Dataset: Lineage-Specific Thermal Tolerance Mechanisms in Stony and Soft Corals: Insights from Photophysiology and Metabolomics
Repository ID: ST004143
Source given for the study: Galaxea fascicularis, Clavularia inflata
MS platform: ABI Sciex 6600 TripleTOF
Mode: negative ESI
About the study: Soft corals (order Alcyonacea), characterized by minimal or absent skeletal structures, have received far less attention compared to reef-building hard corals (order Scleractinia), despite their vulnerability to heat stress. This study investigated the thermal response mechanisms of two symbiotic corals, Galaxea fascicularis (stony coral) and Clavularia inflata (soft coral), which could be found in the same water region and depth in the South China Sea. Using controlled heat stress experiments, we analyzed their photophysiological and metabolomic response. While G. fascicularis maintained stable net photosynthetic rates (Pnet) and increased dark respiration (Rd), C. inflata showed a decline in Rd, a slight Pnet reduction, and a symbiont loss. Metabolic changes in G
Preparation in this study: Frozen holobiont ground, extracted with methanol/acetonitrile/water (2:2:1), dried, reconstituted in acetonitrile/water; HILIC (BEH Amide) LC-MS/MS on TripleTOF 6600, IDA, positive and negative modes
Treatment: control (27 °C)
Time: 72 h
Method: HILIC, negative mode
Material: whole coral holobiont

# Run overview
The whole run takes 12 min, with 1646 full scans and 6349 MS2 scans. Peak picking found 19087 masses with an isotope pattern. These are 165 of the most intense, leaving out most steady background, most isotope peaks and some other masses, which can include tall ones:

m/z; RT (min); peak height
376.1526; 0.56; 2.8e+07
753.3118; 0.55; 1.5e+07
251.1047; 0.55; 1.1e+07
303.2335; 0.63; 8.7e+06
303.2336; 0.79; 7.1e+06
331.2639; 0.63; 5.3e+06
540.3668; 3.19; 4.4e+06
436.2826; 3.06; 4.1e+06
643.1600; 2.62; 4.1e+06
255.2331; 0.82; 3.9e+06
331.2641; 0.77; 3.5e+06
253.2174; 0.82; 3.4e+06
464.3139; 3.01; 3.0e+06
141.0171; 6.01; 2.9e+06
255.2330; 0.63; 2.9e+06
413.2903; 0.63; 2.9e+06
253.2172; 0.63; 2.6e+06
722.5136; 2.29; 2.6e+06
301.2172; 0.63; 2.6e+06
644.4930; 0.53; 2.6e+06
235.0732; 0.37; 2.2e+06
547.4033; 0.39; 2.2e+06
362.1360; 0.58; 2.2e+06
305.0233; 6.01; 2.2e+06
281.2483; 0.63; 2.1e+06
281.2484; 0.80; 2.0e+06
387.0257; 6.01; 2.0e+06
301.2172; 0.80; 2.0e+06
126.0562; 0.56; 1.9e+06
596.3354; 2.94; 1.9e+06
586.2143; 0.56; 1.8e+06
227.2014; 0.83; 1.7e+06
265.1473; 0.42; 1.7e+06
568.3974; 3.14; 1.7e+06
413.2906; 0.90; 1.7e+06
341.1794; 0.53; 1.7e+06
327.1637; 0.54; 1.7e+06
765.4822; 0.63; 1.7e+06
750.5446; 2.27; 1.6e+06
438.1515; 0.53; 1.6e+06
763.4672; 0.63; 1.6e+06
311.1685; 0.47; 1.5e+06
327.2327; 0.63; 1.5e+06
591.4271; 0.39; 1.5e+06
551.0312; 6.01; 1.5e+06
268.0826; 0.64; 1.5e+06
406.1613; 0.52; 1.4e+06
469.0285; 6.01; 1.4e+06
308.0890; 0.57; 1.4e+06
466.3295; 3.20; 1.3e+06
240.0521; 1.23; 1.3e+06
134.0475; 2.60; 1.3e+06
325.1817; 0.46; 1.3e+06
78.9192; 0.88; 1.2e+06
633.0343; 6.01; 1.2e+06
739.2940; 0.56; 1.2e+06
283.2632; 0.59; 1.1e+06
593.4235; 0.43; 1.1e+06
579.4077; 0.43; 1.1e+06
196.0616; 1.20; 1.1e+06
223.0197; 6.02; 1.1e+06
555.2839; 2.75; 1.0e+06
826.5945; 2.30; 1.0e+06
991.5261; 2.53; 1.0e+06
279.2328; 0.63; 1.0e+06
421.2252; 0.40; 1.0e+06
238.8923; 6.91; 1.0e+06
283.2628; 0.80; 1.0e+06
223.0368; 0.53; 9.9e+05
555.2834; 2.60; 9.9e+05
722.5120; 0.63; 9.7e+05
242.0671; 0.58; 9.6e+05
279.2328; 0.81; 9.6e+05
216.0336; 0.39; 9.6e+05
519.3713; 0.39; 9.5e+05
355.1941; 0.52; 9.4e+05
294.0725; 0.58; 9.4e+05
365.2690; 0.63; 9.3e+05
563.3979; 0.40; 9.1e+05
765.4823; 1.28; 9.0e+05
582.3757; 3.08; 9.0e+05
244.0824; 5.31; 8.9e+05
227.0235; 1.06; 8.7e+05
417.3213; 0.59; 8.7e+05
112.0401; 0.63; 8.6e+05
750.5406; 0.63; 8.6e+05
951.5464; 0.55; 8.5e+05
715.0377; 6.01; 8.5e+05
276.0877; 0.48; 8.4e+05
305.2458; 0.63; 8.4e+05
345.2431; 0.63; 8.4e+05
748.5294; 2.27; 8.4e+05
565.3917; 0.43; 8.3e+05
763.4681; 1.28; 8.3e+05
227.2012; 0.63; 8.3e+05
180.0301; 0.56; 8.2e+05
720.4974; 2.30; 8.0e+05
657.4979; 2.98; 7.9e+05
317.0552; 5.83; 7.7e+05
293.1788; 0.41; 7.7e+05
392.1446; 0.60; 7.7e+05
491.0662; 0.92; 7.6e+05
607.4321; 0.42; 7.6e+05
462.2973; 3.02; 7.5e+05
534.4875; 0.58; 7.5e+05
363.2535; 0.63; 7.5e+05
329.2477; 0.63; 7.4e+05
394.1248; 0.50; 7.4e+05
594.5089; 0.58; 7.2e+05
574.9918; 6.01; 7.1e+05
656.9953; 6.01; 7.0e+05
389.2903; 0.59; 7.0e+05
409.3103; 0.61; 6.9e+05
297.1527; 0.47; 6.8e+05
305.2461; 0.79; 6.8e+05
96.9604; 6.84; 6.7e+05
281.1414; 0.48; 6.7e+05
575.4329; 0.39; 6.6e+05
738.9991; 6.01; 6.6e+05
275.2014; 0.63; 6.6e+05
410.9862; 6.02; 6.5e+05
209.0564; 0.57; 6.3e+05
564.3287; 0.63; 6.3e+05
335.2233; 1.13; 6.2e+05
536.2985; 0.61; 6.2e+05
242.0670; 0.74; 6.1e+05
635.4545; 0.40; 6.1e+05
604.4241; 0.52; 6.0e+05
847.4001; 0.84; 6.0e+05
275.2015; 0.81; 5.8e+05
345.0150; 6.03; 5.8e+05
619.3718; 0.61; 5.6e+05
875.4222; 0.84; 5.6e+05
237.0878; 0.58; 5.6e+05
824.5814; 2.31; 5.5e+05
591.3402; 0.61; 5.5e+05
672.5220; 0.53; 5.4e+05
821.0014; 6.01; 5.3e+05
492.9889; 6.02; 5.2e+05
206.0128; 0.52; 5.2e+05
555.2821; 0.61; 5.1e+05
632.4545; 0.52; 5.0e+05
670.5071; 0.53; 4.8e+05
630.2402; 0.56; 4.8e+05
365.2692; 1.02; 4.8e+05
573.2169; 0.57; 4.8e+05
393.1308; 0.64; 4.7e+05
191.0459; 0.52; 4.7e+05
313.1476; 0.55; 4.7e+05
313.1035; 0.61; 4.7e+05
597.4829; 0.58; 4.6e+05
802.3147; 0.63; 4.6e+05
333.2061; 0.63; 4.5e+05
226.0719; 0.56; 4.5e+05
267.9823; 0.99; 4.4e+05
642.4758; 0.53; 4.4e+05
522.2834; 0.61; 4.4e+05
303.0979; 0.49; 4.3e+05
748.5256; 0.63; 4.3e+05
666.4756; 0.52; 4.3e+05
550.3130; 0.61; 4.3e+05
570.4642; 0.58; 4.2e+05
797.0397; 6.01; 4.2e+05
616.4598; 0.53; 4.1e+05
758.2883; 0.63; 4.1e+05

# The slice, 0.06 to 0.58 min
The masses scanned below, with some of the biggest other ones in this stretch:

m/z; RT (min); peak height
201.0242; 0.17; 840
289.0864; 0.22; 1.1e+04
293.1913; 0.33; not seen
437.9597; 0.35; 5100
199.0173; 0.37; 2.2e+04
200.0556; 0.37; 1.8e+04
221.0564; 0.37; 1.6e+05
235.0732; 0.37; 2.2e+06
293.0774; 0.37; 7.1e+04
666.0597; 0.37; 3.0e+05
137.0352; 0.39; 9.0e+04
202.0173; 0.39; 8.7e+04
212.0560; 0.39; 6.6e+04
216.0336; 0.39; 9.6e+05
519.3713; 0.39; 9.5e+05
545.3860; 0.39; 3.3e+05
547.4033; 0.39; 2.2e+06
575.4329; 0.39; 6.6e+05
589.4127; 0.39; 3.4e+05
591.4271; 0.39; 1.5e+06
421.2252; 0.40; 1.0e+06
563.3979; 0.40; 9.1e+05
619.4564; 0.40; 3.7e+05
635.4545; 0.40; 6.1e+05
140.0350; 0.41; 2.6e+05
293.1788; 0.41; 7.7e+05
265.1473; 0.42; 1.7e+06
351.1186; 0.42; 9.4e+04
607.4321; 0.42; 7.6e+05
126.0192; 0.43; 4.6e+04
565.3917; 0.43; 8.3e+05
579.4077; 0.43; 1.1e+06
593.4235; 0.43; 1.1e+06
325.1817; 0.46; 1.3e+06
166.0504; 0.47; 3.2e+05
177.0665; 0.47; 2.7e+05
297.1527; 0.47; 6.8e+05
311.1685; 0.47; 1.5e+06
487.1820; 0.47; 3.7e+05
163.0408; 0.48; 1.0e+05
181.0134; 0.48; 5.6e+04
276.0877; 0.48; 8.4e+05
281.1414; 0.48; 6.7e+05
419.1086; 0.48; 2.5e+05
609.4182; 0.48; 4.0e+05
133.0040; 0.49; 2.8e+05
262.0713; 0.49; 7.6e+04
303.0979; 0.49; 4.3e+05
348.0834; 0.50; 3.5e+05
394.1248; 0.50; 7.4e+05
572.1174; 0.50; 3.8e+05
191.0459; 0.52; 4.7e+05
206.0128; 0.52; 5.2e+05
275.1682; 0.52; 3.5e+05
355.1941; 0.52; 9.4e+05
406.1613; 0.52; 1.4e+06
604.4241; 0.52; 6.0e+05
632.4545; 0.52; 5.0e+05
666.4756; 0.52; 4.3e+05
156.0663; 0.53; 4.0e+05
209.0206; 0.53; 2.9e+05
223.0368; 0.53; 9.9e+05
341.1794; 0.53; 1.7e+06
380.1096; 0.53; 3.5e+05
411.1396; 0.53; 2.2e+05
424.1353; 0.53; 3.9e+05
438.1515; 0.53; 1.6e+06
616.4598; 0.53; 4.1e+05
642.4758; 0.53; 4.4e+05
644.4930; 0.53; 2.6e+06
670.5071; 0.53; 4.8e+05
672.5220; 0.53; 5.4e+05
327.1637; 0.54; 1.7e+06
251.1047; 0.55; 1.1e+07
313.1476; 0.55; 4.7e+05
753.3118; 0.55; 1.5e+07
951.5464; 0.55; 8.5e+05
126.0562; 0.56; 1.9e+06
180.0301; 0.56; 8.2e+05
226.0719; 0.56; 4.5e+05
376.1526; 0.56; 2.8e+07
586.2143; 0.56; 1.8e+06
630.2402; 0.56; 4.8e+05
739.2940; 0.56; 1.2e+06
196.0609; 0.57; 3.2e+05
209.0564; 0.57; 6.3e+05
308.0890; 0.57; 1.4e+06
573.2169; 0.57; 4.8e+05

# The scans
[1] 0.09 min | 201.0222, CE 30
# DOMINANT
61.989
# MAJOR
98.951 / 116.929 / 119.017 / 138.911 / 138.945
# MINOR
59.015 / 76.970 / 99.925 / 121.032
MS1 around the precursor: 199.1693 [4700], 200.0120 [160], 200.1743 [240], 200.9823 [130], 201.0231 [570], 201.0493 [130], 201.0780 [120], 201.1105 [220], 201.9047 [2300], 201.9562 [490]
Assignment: Reads as inorganic or metal-containing ion. The spectrum may be mixed.

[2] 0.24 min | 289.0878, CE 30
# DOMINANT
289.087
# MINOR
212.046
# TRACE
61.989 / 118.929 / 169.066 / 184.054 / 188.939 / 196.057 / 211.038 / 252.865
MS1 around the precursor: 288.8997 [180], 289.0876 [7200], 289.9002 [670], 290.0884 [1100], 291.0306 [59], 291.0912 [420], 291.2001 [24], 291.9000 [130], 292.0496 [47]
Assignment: Ranked ion formulas (unconfirmed): C11H17N2O5S-, score 0.09.

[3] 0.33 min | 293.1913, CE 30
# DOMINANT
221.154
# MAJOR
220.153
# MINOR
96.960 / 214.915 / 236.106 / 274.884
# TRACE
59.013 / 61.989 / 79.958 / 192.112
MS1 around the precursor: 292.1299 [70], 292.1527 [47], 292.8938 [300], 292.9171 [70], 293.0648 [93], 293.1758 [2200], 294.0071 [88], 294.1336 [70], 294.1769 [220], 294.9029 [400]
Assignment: Ion formula probably C18H29OS-. This ion alone may not settle the call. Much of the strong signal is not assigned to this ion.

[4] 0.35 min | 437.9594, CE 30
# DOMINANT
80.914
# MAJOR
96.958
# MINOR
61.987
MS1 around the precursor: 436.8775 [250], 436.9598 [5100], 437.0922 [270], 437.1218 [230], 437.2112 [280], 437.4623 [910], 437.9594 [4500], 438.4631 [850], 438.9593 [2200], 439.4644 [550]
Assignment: Reads as inorganic or metal-containing ion. A better scan would help confirm this.

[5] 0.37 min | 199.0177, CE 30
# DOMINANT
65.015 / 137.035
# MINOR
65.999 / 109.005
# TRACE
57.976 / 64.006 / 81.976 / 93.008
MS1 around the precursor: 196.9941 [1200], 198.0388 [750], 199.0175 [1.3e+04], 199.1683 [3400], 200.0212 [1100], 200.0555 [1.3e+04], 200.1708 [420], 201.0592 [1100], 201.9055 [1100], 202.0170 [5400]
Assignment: Likely formula C7H8N2O3S ([M-H]-, ion C7H7N2O3S-).
Annotated peaks: 57.976: CNS-; 65.015: C3HN2-; 65.999: C3NO-; 81.976: C3NS-; 93.008: C4HN2O-; 109.005: C4HN2O2- (loss of C3H6OS); 137.035: C6H5N2O2- (loss of CH2OS)

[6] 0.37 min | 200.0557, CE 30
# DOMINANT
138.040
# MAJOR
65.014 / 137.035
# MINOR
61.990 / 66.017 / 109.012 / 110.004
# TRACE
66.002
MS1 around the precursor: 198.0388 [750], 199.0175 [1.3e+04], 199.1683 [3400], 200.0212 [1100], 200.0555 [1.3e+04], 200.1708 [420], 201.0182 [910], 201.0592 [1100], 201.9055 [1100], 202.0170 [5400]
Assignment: Ion formula probably C8H10NO5-. This ion alone may not settle the call. Much of the strong signal is not assigned to this ion.

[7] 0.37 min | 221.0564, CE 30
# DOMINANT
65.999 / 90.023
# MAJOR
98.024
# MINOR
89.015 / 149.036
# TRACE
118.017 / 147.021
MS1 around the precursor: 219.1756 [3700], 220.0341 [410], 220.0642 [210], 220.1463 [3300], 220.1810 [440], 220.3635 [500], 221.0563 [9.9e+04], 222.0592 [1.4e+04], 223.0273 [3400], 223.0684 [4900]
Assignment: Ion formula C10H9N2O4-; adduct and structure open.
Annotated peaks: 65.999: C3NO-; 98.024: C4H4NO2-; 149.036: C7H5N2O2- (loss of C3H4O2)

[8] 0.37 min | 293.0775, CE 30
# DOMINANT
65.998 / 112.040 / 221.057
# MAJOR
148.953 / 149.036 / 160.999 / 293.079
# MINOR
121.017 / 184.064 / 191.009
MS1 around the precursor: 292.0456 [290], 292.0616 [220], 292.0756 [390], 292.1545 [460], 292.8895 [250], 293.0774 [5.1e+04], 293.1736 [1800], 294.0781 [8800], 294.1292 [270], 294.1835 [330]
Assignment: Likely formula C13H14N2O6 ([M-H]-, ion C13H13N2O6-).
Chance of each structure for C13H14N2O6 [M-H]-: CCOC(=O)C(C#N)(C=C(C#N)C(=O)OC)C(=O)OCC (in silico) (15%); other (85%)
Annotated peaks: 65.998: C3NO-; 112.040: C5H6NO2-; 149.036: C7H5N2O2-; 221.057: C10H9N2O4- (loss of C3H4O2); 293.079: C13H13N2O6- precursor

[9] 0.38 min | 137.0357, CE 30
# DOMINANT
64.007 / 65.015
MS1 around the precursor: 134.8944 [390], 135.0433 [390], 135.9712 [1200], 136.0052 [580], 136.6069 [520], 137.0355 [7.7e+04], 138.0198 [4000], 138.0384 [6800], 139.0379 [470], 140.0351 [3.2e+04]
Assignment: Likely formula C6H6N2O2 ([M-H]-, ion C6H5N2O2-).
Chance of each structure for C6H6N2O2 [M-H]-: ethyl 2,2-dicyanoacetate, CCOC(=O)C(C#N)C#N (31%); 5-ethoxy-1,3-oxazole-4-carbonitrile, CCOc1ocnc1C#N (3%); other (66%)
Annotated peaks: 65.015: C3HN2- (loss of C3H4O2)

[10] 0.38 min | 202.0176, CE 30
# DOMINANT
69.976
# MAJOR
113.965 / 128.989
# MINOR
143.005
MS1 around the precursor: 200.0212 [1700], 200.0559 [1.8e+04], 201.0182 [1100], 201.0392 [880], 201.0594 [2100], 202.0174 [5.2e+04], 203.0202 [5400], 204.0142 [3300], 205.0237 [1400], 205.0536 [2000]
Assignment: Likely formula C7H9NO4S ([M-H]-, ion C7H8NO4S-).
Annotated peaks: 69.976: C2NS-; 113.965: C3NO2S- (loss of C4H8O2)

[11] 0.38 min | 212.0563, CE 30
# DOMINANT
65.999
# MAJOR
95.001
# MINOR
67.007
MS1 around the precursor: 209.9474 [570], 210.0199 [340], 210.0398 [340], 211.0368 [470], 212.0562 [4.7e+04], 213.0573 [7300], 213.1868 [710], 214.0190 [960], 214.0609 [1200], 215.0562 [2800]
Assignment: Likely formula C9H11NO5 ([M-H]-, ion C9H10NO5-).
Chance of each structure for C9H11NO5 [M-H]-: diethyl 2-cyano-3-oxobutanedioate, CCOC(=O)C(=O)C(C#N)C(=O)OCC (41%); diethyl 1,2-oxazole-4,5-dicarboxylate, CCOC(=O)c1cnoc1C(=O)OCC (6%); other (53%)
Annotated peaks: 65.999: C3NO-

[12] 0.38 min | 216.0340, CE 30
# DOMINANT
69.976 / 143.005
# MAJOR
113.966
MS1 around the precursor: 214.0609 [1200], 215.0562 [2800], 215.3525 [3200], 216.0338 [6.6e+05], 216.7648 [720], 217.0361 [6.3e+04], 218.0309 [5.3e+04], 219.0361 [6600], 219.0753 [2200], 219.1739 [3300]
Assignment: Ion formula probably C8H10NO4S-.
Annotated peaks: 69.976: C2NS-; 113.966: C3NO2S-

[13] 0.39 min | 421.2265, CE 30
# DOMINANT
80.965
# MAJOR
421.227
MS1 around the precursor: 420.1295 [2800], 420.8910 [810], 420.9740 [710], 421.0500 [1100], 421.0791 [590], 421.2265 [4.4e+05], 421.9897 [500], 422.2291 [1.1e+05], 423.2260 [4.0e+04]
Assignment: [M-H]- of C20H38O7S; best candidate, uncertain: Docusate, CCCCC(CC)COC(=O)CC(C(=O)OCC(CC)CCCC)S(=O)(=O)O.
Chance of each structure for C20H38O7S [M-H]-: Docusate, CCCCC(CC)COC(=O)CC(C(=O)OCC(CC)CCCC)S(=O)(=O)O (52%); CC(COC(=O)CC(C(=O)OCC(C)CC(C)(C)C)S(=O)(=O)O)CC(C)(C)C (9%); 1,4-dioctoxy-1,4-dioxobutane-2-sulfonic acid, CCCCCCCCOC(=O)CC(C(=O)OCCCCCCCC)S(=O)(=O)O (8%); 1,4-di(octan-4-yloxy)-1,4-dioxobutane-2-sulfonic acid, CCCCC(CCC)OC(=O)CC(C(=O)OC(CCC)CCCC)S(=O)(=O)O (5%); 1,4-di(octan-2-yloxy)-1,4-dioxobutane-2-sulfonic acid, CCCCCCC(C)OC(=O)CC(C(=O)OC(C)CCCCCC)S(=O)(=O)O (4%); other (22%)
Annotated peaks: 80.965: HO3S-; 421.227: C20H37O7S- precursor

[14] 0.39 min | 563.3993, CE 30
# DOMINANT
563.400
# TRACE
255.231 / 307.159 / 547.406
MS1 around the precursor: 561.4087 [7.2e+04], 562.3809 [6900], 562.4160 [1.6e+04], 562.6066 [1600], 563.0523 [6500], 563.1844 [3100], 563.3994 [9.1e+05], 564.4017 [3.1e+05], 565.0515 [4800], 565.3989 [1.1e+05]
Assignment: Ion formula probably C33H55O7-. This ion alone may not settle the call.

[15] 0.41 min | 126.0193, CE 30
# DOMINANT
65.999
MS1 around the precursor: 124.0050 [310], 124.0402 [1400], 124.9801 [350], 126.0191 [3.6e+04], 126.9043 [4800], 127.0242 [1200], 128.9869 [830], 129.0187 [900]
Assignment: Ion formula C5H4NO3-; adduct and structure open.
Annotated peaks: 65.999: C3NO- (loss of C2H4O2)

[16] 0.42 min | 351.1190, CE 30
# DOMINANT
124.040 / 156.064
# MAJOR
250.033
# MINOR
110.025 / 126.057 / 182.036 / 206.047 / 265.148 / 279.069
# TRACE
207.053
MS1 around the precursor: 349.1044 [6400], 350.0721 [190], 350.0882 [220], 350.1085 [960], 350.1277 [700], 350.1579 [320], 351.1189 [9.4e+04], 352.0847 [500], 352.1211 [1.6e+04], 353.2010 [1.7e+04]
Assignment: Low-mass fragments fit 126.057 C6H8NO2-.

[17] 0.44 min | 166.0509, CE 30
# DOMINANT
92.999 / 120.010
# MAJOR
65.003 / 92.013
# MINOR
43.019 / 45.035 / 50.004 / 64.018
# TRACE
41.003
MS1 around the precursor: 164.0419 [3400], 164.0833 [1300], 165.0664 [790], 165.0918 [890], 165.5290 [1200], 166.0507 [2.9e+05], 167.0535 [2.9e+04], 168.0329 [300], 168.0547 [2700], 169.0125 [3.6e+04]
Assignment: Ion formula C8H8NO3-; adduct and structure open.
Annotated peaks: 41.003: C2HO-; 43.019: C2H3O-; 45.035: C2H5O-; 50.004: C3N-; 64.018: C4H2N-; 65.003: C4HO-

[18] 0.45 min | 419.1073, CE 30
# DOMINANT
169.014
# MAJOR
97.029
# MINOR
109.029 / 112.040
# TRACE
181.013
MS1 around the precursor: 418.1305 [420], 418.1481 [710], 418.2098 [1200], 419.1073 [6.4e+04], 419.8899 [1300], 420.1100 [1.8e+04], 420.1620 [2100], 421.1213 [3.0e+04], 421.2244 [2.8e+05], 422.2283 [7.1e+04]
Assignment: Ranked ion formulas (unconfirmed): C19H19N2O9-, score 0.21; C12H24N2O12P-, score 0.08.

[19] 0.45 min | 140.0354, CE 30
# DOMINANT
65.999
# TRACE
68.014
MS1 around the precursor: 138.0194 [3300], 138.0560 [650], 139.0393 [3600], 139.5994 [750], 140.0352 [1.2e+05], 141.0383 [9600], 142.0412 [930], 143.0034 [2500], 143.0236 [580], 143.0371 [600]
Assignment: Ion formula C6H6NO3-; adduct and structure open.
Annotated peaks: 65.999: C3NO- (loss of C3H6O2); 68.014: C3H2NO- (loss of C3H4O2)

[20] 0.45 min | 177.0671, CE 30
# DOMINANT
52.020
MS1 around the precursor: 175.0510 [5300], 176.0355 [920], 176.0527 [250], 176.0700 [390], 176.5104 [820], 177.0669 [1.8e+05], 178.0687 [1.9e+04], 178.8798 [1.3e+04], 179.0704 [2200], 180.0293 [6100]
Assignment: Ion formula C9H9N2O2-; adduct and structure open. This ion alone may not settle the call.
Annotated peaks: 52.020: C3H2N-

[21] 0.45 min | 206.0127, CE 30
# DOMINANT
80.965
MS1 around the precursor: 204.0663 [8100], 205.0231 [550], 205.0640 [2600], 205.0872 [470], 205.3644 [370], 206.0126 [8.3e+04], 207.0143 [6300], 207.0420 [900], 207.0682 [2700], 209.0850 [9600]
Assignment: Ion formula C6H8NO5S-; adduct and structure open.
Annotated peaks: 80.965: HO3S-

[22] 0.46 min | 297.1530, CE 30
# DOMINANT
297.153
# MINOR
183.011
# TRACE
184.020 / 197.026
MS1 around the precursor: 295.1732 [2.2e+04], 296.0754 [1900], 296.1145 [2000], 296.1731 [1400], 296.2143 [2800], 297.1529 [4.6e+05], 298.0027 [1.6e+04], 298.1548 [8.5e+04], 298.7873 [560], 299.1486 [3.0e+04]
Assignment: Likely formula C16H26O3S ([M-H]-, ion C16H25O3S-).
Chance of each structure for C16H26O3S [M-H]-: 4-decan-3-ylbenzenesulfonic acid, CCCCCCCC(CC)c1ccc(S(=O)(=O)O)cc1 (19%); 4-decan-2-ylbenzenesulfonic acid, CCCCCCCCC(C)c1ccc(S(=O)(=O)O)cc1 (7%); 4-decylbenzenesulfonic acid, CCCCCCCCCCc1ccc(S(=O)(=O)O)cc1 (5%); 4-decan-5-ylbenzenesulfonic acid, CCCCCC(CCCC)c1ccc(S(=O)(=O)O)cc1 (4%); C10-LAS, CCCCCCC(CCC)c1ccc(S(=O)(=O)O)cc1 (4%); other (61%)
Annotated peaks: 183.011: C8H7O3S-; 197.026: C9H9O3S-; 297.153: C16H25O3S- precursor

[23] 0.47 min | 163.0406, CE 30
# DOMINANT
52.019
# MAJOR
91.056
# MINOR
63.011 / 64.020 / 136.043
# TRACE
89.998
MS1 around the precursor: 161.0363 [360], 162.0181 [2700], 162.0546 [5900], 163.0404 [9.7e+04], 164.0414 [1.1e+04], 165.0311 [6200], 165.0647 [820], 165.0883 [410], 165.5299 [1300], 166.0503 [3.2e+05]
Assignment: Low-mass fragments fit 91.056 C7H7-, 52.019 C3H2N-.

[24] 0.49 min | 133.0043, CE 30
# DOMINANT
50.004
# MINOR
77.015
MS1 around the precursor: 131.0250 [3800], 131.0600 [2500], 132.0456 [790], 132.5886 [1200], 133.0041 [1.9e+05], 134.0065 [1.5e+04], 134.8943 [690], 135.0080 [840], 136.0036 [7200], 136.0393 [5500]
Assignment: Likely formula C6H2N2O2 ([M-H]-, ion C6HN2O2-).
Annotated peaks: 50.004: C3N- (loss of C3HNO2); 77.015: C4HN2- (loss of C2O2)

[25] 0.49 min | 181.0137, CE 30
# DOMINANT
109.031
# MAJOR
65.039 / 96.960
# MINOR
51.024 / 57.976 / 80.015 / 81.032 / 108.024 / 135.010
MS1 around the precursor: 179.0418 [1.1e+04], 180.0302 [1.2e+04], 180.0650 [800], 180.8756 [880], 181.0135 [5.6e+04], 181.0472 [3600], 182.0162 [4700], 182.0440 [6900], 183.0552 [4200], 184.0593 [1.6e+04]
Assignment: Ion formula C8H5O5-; adduct and structure open.
Annotated peaks: 51.024: C4H3-; 65.039: C5H5-; 109.031: C6H5O2- (loss of C2O3)

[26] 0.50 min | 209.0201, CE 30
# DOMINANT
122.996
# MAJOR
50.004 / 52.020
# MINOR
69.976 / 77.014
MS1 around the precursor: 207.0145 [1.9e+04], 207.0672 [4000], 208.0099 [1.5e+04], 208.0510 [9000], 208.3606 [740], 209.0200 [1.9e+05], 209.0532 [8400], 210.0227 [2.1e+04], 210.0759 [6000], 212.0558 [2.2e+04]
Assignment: C8H5N2O5- fits the precursor's mass; [M-H]- of C8H6N2O5. Structure not assigned.
Annotated peaks: 50.004: C3N-; 52.020: C3H2N-; 77.014: C4HN2-

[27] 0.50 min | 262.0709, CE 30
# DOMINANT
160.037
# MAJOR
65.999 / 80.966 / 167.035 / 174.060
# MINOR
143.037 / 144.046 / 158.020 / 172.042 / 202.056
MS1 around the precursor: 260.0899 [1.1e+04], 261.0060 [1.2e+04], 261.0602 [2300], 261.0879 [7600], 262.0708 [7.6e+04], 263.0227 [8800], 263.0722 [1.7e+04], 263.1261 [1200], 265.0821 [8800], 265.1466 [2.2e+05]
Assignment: Ion formula probably C13H12NO5-.
Annotated peaks: 65.999: C3NO-; 144.046: C9H6NO-; 167.035: C8H7O4- (loss of C5H5NO); 172.042: C10H6NO2- (loss of C3H6O3)

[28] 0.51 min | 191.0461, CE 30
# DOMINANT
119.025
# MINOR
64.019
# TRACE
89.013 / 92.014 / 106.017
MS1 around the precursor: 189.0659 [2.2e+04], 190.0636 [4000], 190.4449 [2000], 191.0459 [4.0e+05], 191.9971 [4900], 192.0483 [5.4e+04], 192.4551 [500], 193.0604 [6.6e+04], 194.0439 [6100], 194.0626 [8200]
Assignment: Ion formula C9H7N2O3-; adduct and structure open. Likely class: Pyridines and derivatives.
Annotated peaks: 64.019: C4H2N-

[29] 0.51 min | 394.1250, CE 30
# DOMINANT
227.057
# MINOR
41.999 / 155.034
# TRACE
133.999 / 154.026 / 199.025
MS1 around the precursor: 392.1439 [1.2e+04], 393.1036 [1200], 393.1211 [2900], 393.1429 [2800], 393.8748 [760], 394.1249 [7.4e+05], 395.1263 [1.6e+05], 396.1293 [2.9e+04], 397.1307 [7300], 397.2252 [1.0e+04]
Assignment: Ranked ion formulas (unconfirmed): C17H20N3O8-, score 0.63; C18H24N3O3S2-, score 0.08. The first would be C17H21N3O8 as [M-H]-. Under C17H20N3O8-: fragment formulas: 227.057 C10H11O6-, 199.025 C8H7O6-, 155.034 C7H7O4-, 154.026 C5H4N3O3-, 41.999 CNO-.

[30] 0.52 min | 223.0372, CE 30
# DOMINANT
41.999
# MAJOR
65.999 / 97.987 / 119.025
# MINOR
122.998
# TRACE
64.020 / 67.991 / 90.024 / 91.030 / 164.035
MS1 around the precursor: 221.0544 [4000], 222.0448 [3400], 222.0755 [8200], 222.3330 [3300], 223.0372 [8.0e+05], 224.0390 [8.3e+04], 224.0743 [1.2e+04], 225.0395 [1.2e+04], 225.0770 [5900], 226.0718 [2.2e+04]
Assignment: Ion formula probably C9H7N2O5-. This ion alone may not settle the call.
Annotated peaks: 41.999: CNO-; 64.020: C4H2N-; 65.999: C3NO-; 91.030: C5H3N2-; 97.987: C3NO3-; 164.035: C8H6NO3- (loss of CHNO2)

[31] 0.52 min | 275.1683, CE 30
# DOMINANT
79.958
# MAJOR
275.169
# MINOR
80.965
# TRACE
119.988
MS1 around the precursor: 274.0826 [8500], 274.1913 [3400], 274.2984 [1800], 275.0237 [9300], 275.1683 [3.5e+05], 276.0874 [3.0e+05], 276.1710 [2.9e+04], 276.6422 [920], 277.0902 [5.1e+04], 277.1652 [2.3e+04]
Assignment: Likely formula C14H28O3S ([M-H]-, ion C14H27O3S-).
Chance of each structure for C14H28O3S [M-H]-: tetradec-1-ene-1-sulfonic acid, CCCCCCCCCCCCC=CS(=O)(=O)O (44%); other (56%)
Annotated peaks: 80.965: HO3S-; 275.169: C14H27O3S- precursor

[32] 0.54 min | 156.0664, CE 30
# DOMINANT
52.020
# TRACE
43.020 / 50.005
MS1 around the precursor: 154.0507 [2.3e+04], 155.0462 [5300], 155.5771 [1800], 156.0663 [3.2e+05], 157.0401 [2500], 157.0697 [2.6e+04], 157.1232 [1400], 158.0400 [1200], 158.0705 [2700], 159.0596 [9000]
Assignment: Ion formula C7H10NO3-; adduct and structure open.
Annotated peaks: 43.020: C2H3O-; 50.005: C3N-; 52.020: C3H2N-

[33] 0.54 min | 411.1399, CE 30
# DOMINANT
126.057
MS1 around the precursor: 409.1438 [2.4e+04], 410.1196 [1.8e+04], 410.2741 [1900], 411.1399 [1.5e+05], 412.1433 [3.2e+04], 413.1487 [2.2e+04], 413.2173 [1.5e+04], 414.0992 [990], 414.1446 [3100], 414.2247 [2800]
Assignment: Ranked ion formulas (unconfirmed): C18H23N2O9-, score 0.42. Low-mass fragments fit 126.057 C6H8NO2-.

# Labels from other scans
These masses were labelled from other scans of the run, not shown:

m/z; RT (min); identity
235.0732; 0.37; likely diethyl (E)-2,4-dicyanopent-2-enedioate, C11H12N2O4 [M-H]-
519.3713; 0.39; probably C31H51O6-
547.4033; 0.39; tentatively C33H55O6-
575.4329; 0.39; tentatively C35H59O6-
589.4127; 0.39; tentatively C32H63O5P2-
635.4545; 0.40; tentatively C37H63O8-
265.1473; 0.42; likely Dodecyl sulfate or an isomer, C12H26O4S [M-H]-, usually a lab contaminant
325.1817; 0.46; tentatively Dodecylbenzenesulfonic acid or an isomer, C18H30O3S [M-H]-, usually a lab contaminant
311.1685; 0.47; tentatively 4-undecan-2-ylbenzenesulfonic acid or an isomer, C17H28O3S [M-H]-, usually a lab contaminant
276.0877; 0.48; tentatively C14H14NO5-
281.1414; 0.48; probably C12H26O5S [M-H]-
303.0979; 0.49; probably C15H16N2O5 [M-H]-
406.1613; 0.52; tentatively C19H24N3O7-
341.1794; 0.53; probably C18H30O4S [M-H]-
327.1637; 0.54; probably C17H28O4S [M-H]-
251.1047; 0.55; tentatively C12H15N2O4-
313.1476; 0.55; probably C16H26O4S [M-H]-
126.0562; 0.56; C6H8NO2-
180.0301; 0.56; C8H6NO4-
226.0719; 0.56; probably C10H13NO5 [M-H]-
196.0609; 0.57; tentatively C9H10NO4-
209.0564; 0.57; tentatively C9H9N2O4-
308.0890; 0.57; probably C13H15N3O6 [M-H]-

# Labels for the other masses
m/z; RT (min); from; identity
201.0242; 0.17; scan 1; probably an inorganic or metal-containing ion
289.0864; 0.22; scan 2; unassigned
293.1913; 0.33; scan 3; tentatively C18H29OS- (the spectrum may be mixed) (not in the survey scan, so doubtful)
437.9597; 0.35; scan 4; probably an inorganic or metal-containing ion
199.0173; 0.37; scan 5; probably C7H8N2O3S [M-H]-
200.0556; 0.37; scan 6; tentatively C8H10NO5- (the spectrum may be mixed)
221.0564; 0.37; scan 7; C10H9N2O4-
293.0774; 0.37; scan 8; probably C13H14N2O6 [M-H]-
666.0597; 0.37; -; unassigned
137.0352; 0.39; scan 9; probably C6H6N2O2 [M-H]-
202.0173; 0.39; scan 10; probably C7H9NO4S [M-H]-
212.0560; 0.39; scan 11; probably C9H11NO5 [M-H]-
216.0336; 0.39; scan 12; tentatively C8H10NO4S-
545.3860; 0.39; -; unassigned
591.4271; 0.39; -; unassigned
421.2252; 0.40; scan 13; tentatively Docusate, C20H38O7S [M-H]-, usually a lab contaminant
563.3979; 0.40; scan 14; tentatively C33H55O7-
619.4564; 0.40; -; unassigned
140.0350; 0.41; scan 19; C6H6NO3-
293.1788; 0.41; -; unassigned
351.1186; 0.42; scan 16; unassigned
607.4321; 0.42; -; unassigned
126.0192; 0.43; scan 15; C5H4NO3-
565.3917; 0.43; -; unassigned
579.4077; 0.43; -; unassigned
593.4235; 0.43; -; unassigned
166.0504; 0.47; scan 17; C8H8NO3-
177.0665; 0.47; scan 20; probably C9H9N2O2-
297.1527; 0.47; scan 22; probably C16H26O3S [M-H]-
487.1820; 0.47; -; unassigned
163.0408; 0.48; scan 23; unassigned
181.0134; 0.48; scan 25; C8H5O5-
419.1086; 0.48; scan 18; unassigned
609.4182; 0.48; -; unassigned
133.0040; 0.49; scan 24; probably C6H2N2O2 [M-H]-
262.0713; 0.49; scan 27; tentatively C13H12NO5-
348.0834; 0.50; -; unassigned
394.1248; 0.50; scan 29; unassigned
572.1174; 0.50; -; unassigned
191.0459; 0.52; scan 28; C9H7N2O3-
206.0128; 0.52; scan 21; C6H8NO5S-
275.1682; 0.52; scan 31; probably C14H28O3S [M-H]-
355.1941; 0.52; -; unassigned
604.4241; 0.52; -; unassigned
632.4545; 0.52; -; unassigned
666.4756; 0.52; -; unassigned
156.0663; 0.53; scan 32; C7H10NO3-
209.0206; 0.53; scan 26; probably C8H6N2O5 [M-H]-
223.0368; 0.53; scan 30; tentatively C9H7N2O5-
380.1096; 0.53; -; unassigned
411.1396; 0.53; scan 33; unassigned
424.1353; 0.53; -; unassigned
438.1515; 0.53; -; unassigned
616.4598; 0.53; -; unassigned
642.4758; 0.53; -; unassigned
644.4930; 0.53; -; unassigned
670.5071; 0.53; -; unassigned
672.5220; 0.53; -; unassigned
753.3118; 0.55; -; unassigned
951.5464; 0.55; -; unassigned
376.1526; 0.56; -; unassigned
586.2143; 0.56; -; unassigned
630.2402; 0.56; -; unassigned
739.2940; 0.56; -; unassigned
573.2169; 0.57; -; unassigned